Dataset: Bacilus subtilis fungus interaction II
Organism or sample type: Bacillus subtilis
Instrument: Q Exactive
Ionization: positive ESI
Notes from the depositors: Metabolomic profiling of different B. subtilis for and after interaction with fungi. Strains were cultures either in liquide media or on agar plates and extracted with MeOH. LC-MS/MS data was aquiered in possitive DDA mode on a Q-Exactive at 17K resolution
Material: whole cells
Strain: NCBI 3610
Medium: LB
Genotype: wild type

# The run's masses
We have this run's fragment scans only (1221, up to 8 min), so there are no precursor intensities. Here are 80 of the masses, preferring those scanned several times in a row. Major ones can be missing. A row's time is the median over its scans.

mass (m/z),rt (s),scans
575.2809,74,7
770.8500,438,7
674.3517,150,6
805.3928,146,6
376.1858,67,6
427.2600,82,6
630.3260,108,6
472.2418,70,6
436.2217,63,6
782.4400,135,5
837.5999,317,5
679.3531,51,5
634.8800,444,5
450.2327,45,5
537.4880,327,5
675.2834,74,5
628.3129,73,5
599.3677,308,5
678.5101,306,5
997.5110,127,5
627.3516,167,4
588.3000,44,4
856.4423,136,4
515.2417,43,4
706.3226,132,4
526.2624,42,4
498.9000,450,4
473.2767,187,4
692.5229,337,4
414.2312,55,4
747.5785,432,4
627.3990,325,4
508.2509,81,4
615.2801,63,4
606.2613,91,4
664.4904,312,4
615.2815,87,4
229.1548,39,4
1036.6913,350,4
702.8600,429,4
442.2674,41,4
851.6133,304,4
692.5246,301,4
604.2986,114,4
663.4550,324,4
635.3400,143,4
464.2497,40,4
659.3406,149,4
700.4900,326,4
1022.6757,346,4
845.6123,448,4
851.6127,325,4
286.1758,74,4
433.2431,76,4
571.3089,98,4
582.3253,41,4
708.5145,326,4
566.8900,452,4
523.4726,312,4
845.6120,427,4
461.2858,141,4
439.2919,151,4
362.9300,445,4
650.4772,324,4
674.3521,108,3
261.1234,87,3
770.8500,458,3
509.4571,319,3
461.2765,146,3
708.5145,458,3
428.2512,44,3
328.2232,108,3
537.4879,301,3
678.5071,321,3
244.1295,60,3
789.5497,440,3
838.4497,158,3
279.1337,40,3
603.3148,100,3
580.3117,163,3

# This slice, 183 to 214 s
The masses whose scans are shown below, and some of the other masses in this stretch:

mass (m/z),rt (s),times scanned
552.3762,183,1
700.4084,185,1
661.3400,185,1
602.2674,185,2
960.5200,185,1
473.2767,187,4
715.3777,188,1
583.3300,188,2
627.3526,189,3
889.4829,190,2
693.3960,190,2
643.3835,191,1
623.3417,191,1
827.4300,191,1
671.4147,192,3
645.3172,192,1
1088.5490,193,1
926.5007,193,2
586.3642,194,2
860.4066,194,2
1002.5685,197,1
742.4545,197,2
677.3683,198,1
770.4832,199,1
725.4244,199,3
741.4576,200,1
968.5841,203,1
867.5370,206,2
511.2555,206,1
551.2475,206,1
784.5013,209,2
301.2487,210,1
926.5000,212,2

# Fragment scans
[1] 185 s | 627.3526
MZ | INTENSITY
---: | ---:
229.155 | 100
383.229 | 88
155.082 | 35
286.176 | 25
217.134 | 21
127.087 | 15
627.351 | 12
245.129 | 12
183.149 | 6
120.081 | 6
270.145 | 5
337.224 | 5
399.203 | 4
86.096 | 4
Likely Isoleucine, L-prolyl-phenylalanyl-prolylglycyl-prolyl-, CCC(C)C(NC(=O)C1CCCN1C(=O)CNC(=O)C1CCCN1C(=O)C(Cc1ccccc1)NC(=O)C1CCCN1)C(=O)O or a close isomer (C32H46N6O7, [M+H]+). Class: Polypeptides.
Peak formulas, by exact mass: 86.096 = C5H12N+ | 120.081 = C8H10N+ | 127.087 = C6H11N2O+ | 155.082 = C7H11N2O2+ | 183.149 = C10H19N2O+ | 217.134 = C13H17N2O+ | 229.155 = C11H21N2O3+ | 245.129 = C14H17N2O2+ | 270.145 = C12H20N3O4+ | 286.176 = C13H24N3O4+ | 383.229 = C18H31N4O5+ | 399.203 = C21H27N4O4+ | 627.351 = precursor

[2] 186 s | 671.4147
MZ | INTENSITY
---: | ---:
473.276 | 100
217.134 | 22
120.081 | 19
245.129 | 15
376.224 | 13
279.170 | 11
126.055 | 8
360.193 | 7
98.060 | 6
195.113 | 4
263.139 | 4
Tentatively CC(C)CC(NC(=O)C(Cc1ccccc1)NC(=O)C1CCCN1C(=O)C1CCCN1C(=O)C(NC(=O)C(N)C(C)C)C(C)C)C(=O)O or a related isomer (C35H54N6O7, [M+H]+). Class: Polypeptides.
Peak formulas, by exact mass: 98.060 = C5H8NO+ | 120.081 = C8H10N+ | 126.055 = C6H8NO2+ | 195.113 = C10H15N2O2+ | 217.134 = C13H17N2O+ | 245.129 = C14H17N2O2+ | 263.139 = C14H19N2O3+ | 279.170 = C15H23N2O3+ | 360.193 = C19H26N3O4+ | 376.224 = C20H30N3O4+ | 473.276 = C25H37N4O5+ loss of C10H18N2O2

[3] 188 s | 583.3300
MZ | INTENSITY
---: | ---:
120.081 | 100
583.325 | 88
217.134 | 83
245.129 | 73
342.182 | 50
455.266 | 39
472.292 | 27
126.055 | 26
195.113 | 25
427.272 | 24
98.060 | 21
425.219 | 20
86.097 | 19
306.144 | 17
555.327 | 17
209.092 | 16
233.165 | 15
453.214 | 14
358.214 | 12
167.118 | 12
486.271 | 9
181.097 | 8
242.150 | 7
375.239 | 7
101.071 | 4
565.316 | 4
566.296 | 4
By mass alone: 167.118 C9H15N2O+, 126.055 C6H8NO2+, 120.081 C8H10N+, 86.097 C5H12N+. No formula scored well. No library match.

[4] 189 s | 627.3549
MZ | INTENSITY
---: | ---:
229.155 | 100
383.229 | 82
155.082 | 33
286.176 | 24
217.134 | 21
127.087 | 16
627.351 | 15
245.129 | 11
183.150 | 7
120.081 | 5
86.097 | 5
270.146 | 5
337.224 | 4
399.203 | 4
Likely Isoleucine, L-prolyl-phenylalanyl-prolylglycyl-prolyl-, CCC(C)C(NC(=O)C1CCCN1C(=O)CNC(=O)C1CCCN1C(=O)C(Cc1ccccc1)NC(=O)C1CCCN1)C(=O)O or a close isomer (C32H46N6O7, [M+H]+). Class: Polypeptides.
Peak formulas, by exact mass: 86.097 = C5H12N+ | 120.081 = C8H10N+ | 127.087 = C6H11N2O+ | 155.082 = C7H11N2O2+ | 183.150 = C10H19N2O+ | 217.134 = C13H17N2O+ | 229.155 = C11H21N2O3+ | 245.129 = C14H17N2O2+ | 270.146 = C12H20N3O4+ | 286.176 = C13H24N3O4+ | 383.229 = C18H31N4O5+ | 399.203 = C21H27N4O4+ | 627.351 = precursor

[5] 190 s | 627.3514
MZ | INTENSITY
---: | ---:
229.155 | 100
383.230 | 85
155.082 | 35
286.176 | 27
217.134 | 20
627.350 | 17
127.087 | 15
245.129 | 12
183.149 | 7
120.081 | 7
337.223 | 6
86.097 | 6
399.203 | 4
Likely Isoleucine, L-prolyl-phenylalanyl-prolylglycyl-prolyl-, CCC(C)C(NC(=O)C1CCCN1C(=O)CNC(=O)C1CCCN1C(=O)C(Cc1ccccc1)NC(=O)C1CCCN1)C(=O)O or a close isomer (C32H46N6O7, [M+H]+). Class: Polypeptides.
Peak formulas, by exact mass: 86.097 = C5H12N+ | 120.081 = C8H10N+ | 127.087 = C6H11N2O+ | 155.082 = C7H11N2O2+ | 183.149 = C10H19N2O+ | 217.134 = C13H17N2O+ | 229.155 = C11H21N2O3+ | 245.129 = C14H17N2O2+ | 286.176 = C13H24N3O4+ | 383.230 = C18H31N4O5+ | 399.203 = C21H27N4O4+ | 627.350 = precursor

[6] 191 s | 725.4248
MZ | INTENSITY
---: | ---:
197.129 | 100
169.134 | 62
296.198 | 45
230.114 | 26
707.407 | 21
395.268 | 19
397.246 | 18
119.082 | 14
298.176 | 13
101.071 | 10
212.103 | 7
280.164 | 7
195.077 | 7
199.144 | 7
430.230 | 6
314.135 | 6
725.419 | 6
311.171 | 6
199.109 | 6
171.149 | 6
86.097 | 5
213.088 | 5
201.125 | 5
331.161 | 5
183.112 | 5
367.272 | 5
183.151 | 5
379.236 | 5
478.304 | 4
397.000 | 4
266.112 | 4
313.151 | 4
C33H57N8O10+; most likely C33H56N8O10 as [M+H]+. No structure assigned.
Peak formulas, by exact mass: 86.097 = C5H12N+ | 101.071 = C4H9N2O+ | 119.082 = C4H11N2O2+ | 169.134 = C9H17N2O+ | 171.149 = C9H19N2O+ | 183.112 = C9H15N2O2+ | 195.077 = C9H11N2O3+ | 197.129 = C10H17N2O2+ | 199.144 = C10H19N2O2+ | 212.103 = C9H14N3O3+ | 296.198 = C15H26N3O3+ | 298.176 = C14H24N3O4+ | 430.230 = C18H32N5O7+ | 707.407 = C33H55N8O9+ loss of H2O | 725.419 = precursor

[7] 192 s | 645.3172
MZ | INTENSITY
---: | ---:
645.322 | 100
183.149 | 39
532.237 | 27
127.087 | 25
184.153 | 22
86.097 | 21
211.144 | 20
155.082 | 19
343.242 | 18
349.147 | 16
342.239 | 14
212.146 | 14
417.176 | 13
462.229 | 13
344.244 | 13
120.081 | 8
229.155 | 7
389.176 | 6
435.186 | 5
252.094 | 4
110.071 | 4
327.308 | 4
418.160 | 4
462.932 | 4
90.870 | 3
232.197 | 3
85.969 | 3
By mass alone: 120.081 C8H10N+, 110.071 C5H8N3+, 86.097 C5H12N+. No formula scored well. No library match.

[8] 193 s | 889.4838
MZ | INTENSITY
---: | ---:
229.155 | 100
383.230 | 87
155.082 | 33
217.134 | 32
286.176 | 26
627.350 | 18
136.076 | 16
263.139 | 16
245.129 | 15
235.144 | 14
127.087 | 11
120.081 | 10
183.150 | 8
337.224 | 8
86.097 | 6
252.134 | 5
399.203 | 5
Tentatively CCC(C)C(NC(=O)C1CCCN1C(=O)CNC(=O)C1CCCN1C(=O)C(Cc1ccccc1)NC(=O)C1CCCN1C(=O)C(Cc1ccc(O)cc1)NC(=O)C(N)C(C)C)C(=O)O or a related isomer (C46H64N8O10, [M+H]+). Class: Carboxylic acids and derivatives.
Peak formulas, by exact mass: 86.097 = C5H12N+ | 120.081 = C8H10N+ | 127.087 = C6H11N2O+ | 136.076 = C8H10NO+ | 155.082 = C7H11N2O2+ | 183.150 = C10H19N2O+ | 217.134 = C13H17N2O+ | 229.155 = C11H21N2O3+ | 235.144 = C13H19N2O2+ | 245.129 = C14H17N2O2+ | 252.134 = C12H18N3O3+ | 263.139 = C14H19N2O3+
Possible structures for C46H64N8O10 [M+H]+ (probability): CCC(C)C(NC(=O)C1CCCN1C(=O)CNC(=O)C1CCCN1C(=O)C(Cc1ccccc1)NC(=O)C1CCCN1C(=O)C(Cc1ccc(O)cc1)NC(=O)C(N)C(C)C)C(=O)O, p=0.23 | CCC(C)C(NC(=O)C1CCCN1C(=O)CNC(=O)C1CCCN1C(=O)C(Cc1ccccc1)NC(=O)C1CCCN1C(=O)C(NC(=O)C(N)Cc1ccc(O)cc1)C(C)C)C(=O)O (in silico), p=0.03 | not listed, p=0.74

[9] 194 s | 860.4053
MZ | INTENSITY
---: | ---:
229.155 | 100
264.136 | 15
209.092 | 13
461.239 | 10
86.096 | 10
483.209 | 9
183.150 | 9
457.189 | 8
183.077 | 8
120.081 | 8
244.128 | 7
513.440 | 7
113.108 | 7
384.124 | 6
By mass alone: 120.081 C8H10N+, 113.108 C6H13N2+, 86.096 C5H12N+. No formula scored well. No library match.

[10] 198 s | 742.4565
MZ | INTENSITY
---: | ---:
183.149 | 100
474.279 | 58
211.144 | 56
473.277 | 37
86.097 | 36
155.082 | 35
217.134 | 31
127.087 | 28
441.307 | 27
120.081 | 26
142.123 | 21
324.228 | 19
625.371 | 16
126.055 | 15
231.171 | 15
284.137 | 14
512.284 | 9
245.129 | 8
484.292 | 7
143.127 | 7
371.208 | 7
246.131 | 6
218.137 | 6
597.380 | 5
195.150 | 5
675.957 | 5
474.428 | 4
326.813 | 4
By mass alone: 127.087 C6H11N2O+, 120.081 C8H10N+, 86.097 C5H12N+. No formula scored well. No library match.

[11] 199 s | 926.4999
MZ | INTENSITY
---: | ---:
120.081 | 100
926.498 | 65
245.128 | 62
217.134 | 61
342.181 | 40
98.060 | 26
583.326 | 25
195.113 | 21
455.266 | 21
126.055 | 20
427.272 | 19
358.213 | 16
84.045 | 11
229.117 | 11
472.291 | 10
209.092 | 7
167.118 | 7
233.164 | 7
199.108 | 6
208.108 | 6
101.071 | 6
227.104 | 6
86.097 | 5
Tentatively CCC(C)C(NC(=O)C(Cc1ccccc1)NC(=O)C1CCCN1C(=O)C1CCCN1C(=O)C(N)C(C)C)C(=O)NC(CCC(N)=O)C(=O)N1CCCC1C(=O)NC(CCC(=O)O)C(=O)O or a related isomer (C45H67N9O12, [M+H]+). Class: Polypeptides.
Peak formulas, by exact mass: 84.045 = C4H6NO+ | 86.097 = C5H12N+ | 98.060 = C5H8NO+ | 101.071 = C4H9N2O+ | 120.081 = C8H10N+ | 126.055 = C6H8NO2+ | 167.118 = C9H15N2O+ | 195.113 = C10H15N2O2+ | 199.108 = C9H15N2O3+ | 208.108 = C10H14N3O2+ | 209.092 = C10H13N2O3+ | 217.134 = C13H17N2O+ | 233.164 = C14H21N2O+ | 245.128 = C14H17N2O2+ | 342.181 = C19H24N3O3+ | 358.213 = C20H28N3O3+ | 926.498 = precursor

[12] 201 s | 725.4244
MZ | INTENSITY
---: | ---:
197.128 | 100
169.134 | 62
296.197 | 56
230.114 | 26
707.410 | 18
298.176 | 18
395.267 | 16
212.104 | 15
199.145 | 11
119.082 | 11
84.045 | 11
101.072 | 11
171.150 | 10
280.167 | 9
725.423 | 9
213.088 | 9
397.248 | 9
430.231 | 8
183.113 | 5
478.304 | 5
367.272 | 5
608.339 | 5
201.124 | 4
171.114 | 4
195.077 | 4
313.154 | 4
C33H57N8O10+; most likely C33H56N8O10 as [M+H]+. No structure assigned. Class: Carboxylic acids and derivatives.
Peak formulas, by exact mass: 84.045 = C4H6NO+ | 101.072 = C4H9N2O+ | 119.082 = C4H11N2O2+ | 169.134 = C9H17N2O+ | 171.114 = C8H15N2O2+ | 171.150 = C9H19N2O+ | 183.113 = C9H15N2O2+ | 195.077 = C9H11N2O3+ | 197.128 = C10H17N2O2+ | 199.145 = C10H19N2O2+ | 201.124 = C9H17N2O3+ | 212.104 = C9H14N3O3+ | 296.197 = C15H26N3O3+ | 430.231 = C18H32N5O7+ | 478.304 = C24H40N5O5+ | 608.339 = C28H46N7O8+ loss of C5H11NO2 | 707.410 = C33H55N8O9+ loss of H2O | 725.423 = precursor

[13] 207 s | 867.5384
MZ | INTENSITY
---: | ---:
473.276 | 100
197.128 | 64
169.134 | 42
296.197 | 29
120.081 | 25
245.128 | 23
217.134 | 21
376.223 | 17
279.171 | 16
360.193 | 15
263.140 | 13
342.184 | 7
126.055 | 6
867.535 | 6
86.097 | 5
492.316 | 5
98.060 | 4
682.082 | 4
Best ion formula, uncertain: C45H71N8O9+.
Peak formulas, by exact mass: 86.097 = C5H12N+ | 98.060 = C5H8NO+ | 120.081 = C8H10N+ | 126.055 = C6H8NO2+ | 169.134 = C9H17N2O+ | 197.128 = C10H17N2O2+ | 217.134 = C13H17N2O+ | 245.128 = C14H17N2O2+ | 263.140 = C14H19N2O3+ | 279.171 = C15H23N2O3+ | 296.197 = C15H26N3O3+ | 867.535 = precursor

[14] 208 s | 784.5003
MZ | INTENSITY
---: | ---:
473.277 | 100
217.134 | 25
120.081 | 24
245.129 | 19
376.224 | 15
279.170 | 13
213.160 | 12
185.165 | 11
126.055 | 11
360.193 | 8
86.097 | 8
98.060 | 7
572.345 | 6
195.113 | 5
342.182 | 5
C41H66N7O8+; most likely C41H65N7O8 as [M+H]+. No structure assigned.
Peak formulas, by exact mass: 86.097 = C5H12N+ | 98.060 = C5H8NO+ | 120.081 = C8H10N+ | 126.055 = C6H8NO2+ | 185.165 = C10H21N2O+ | 195.113 = C10H15N2O2+ | 213.160 = C11H21N2O2+ | 217.134 = C13H17N2O+ | 245.129 = C14H17N2O2+ | 279.170 = C15H23N2O3+ | 342.182 = C19H24N3O3+ | 473.277 = C25H37N4O5+ | 572.345 = C30H46N5O6+

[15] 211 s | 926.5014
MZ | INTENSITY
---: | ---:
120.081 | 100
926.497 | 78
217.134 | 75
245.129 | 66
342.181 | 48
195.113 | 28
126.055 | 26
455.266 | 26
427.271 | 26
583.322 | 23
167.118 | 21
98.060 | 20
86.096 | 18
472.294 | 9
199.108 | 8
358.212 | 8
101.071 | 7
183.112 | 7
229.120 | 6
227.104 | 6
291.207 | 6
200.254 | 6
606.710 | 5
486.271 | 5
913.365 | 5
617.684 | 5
Tentatively CCC(C)C(NC(=O)C(Cc1ccccc1)NC(=O)C1CCCN1C(=O)C1CCCN1C(=O)C(N)C(C)C)C(=O)NC(CCC(N)=O)C(=O)N1CCCC1C(=O)NC(CCC(=O)O)C(=O)O or a related isomer (C45H67N9O12, [M+H]+). Class: Polypeptides.
Peak formulas, by exact mass: 86.096 = C5H12N+ | 98.060 = C5H8NO+ | 101.071 = C4H9N2O+ | 120.081 = C8H10N+ | 126.055 = C6H8NO2+ | 167.118 = C9H15N2O+ | 195.113 = C10H15N2O2+ | 199.108 = C9H15N2O3+ | 217.134 = C13H17N2O+ | 229.120 = C11H13N6+ | 245.129 = C14H17N2O2+ | 291.207 = C17H27N2O2+ | 342.181 = C19H24N3O3+ | 926.497 = precursor

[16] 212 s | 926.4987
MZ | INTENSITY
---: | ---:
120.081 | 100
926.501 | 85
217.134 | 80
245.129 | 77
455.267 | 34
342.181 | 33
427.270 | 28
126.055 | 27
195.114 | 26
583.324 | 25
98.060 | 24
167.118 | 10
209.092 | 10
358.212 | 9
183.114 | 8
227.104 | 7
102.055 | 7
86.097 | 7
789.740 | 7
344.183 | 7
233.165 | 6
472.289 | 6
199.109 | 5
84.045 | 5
Tentatively CCC(C)C(NC(=O)C(Cc1ccccc1)NC(=O)C1CCCN1C(=O)C1CCCN1C(=O)C(N)C(C)C)C(=O)NC(CCC(N)=O)C(=O)N1CCCC1C(=O)NC(CCC(=O)O)C(=O)O or a related isomer (C45H67N9O12, [M+H]+).
Peak formulas, by exact mass: 84.045 = C4H6NO+ | 86.097 = C5H12N+ | 98.060 = C5H8NO+ | 102.055 = C4H8NO2+ | 120.081 = C8H10N+ | 126.055 = C6H8NO2+ | 167.118 = C9H15N2O+ | 183.114 = C9H15N2O2+ | 195.114 = C10H15N2O2+ | 199.109 = C9H15N2O3+ | 209.092 = C10H13N2O3+ | 217.134 = C13H17N2O+ | 233.165 = C14H21N2O+ | 245.129 = C14H17N2O2+ | 342.181 = C19H24N3O3+ | 926.501 = precursor

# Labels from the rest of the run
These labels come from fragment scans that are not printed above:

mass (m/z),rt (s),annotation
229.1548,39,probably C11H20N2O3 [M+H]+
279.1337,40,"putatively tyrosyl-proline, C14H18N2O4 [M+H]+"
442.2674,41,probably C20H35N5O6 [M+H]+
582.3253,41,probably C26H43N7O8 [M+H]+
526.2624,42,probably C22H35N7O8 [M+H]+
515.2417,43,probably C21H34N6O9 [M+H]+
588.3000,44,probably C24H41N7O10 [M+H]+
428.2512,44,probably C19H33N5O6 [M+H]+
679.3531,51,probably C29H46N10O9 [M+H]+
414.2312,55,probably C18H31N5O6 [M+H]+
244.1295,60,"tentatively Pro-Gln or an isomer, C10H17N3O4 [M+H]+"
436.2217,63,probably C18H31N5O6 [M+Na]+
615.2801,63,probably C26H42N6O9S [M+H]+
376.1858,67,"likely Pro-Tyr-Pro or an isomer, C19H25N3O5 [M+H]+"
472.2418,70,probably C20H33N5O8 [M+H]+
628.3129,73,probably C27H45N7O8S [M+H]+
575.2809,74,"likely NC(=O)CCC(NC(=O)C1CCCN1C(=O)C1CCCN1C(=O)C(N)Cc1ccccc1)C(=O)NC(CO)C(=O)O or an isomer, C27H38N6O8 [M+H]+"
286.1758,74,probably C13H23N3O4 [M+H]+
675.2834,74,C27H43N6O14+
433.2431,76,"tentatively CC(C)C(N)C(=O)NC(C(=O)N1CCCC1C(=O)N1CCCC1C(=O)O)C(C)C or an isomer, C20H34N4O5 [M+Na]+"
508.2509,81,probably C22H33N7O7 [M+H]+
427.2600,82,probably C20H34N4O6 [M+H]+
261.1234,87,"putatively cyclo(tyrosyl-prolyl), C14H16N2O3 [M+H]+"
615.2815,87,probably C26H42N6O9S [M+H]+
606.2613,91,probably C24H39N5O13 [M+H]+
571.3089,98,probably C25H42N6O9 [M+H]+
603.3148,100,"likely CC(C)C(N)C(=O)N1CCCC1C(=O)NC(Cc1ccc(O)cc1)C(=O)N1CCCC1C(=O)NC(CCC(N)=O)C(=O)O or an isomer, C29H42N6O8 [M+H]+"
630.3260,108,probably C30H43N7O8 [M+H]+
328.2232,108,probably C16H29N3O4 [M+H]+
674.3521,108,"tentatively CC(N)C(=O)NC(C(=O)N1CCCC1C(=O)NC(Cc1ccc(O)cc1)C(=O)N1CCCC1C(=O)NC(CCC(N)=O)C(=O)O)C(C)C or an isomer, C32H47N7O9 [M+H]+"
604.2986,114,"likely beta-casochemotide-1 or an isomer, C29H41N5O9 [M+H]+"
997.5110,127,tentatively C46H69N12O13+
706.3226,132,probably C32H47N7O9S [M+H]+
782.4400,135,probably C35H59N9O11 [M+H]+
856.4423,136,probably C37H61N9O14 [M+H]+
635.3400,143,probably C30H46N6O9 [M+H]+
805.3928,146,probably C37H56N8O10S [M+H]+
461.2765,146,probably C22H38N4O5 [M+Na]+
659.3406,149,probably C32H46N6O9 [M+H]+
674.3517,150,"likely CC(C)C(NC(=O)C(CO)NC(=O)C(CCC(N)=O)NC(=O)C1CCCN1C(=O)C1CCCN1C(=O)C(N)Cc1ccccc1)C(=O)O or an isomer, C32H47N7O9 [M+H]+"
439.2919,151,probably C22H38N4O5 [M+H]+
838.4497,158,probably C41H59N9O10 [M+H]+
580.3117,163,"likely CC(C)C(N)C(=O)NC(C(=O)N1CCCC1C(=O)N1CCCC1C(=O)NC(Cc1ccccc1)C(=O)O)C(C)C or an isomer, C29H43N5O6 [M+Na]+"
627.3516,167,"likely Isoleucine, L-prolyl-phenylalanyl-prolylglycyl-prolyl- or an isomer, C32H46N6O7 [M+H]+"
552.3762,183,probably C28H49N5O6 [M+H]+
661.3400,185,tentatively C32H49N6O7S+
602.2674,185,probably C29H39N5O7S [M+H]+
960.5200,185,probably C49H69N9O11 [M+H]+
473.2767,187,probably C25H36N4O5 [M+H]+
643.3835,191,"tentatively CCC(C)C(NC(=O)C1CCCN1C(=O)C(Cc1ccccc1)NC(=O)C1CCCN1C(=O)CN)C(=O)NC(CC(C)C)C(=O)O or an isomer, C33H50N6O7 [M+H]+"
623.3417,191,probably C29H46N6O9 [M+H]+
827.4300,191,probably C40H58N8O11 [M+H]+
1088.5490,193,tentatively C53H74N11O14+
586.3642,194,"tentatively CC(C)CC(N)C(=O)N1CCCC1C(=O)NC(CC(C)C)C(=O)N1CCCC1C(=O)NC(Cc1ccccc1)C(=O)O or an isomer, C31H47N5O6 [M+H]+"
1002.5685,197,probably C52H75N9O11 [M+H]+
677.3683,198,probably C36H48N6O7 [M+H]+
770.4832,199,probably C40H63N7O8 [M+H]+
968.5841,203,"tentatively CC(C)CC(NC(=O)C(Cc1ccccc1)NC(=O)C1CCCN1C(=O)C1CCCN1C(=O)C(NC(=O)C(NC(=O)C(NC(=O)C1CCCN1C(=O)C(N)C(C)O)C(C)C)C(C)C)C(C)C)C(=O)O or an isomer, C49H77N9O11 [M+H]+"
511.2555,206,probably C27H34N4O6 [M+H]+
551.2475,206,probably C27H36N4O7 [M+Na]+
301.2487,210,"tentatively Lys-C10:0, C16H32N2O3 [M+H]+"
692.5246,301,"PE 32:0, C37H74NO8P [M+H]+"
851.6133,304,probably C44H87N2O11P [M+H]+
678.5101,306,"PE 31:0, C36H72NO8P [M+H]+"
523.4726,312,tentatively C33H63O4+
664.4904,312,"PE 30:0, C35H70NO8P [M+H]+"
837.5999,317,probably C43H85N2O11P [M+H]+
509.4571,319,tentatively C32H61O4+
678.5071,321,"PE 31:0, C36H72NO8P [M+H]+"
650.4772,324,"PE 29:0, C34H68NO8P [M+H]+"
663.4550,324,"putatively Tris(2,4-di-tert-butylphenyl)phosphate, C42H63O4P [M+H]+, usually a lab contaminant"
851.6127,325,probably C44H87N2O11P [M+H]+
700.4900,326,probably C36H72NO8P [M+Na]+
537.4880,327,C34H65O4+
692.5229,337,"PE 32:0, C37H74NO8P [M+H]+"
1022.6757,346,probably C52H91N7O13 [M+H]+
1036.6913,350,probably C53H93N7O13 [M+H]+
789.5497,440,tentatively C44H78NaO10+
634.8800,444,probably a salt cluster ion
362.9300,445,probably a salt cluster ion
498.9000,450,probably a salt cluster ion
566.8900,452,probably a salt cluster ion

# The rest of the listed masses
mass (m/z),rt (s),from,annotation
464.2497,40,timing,probably [M+Na]+ of the molecule that gives 442.2674 (C20H35N5O6)
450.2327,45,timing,probably [M+Na]+ of the molecule that gives 428.2512 (C19H33N5O6)
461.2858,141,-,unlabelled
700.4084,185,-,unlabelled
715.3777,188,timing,probably [M+2Na-H]+ of the molecule that gives 671.4147 (C35H54N6O7)
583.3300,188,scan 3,unlabelled
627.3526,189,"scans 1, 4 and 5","likely Isoleucine, L-prolyl-phenylalanyl-prolylglycyl-prolyl- or an isomer, C32H46N6O7 [M+H]+"
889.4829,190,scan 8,"tentatively CCC(C)C(NC(=O)C1CCCN1C(=O)CNC(=O)C1CCCN1C(=O)C(Cc1ccccc1)NC(=O)C1CCCN1C(=O)C(Cc1ccc(O)cc1)NC(=O)C(N)C(C)C)C(=O)O or an isomer, C46H64N8O10 [M+H]+"
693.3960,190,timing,probably [M+Na]+ of the molecule that gives 671.4147 (C35H54N6O7)
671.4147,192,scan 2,"tentatively CC(C)CC(NC(=O)C(Cc1ccccc1)NC(=O)C1CCCN1C(=O)C1CCCN1C(=O)C(NC(=O)C(N)C(C)C)C(C)C)C(=O)O or an isomer, C35H54N6O7 [M+H]+"
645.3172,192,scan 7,unlabelled
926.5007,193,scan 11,"tentatively CCC(C)C(NC(=O)C(Cc1ccccc1)NC(=O)C1CCCN1C(=O)C1CCCN1C(=O)C(N)C(C)C)C(=O)NC(CCC(N)=O)C(=O)N1CCCC1C(=O)NC(CCC(=O)O)C(=O)O or an isomer, C45H67N9O12 [M+H]+"
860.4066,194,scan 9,unlabelled
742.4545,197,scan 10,unlabelled
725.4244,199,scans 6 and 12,probably C33H56N8O10 [M+H]+
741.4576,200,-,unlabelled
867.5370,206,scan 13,tentatively C45H71N8O9+
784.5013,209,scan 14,probably C41H65N7O8 [M+H]+
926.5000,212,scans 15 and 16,"tentatively CCC(C)C(NC(=O)C(Cc1ccccc1)NC(=O)C1CCCN1C(=O)C1CCCN1C(=O)C(N)C(C)C)C(=O)NC(CCC(N)=O)C(=O)N1CCCC1C(=O)NC(CCC(=O)O)C(=O)O or an isomer, C45H67N9O12 [M+H]+"
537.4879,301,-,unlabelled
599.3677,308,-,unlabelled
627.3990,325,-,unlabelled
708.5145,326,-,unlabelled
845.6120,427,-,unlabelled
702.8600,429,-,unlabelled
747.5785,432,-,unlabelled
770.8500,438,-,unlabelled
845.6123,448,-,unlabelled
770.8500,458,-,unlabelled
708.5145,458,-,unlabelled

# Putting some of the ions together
- At 41 s, 2 masses probably come from one molecule, C20H35N5O6: 442.2674 [M+H]+ and 464.2497 [M+Na]+.
- At 44 s, 2 masses probably come from one molecule, C19H33N5O6: 428.2512 [M+H]+ and 450.2327 [M+Na]+.
- At 192 s, 3 masses probably come from one molecule, tentatively CC(C)CC(NC(=O)C(Cc1ccccc1)NC(=O)C1CCCN1C(=O)C1CCCN1C(=O)C(NC(=O)C(N)C(C)C)C(C)C)C(=O)O or an isomer (C35H54N6O7): 671.4147 [M+H]+, 693.3960 [M+Na]+ and 715.3777 [M+2Na-H]+.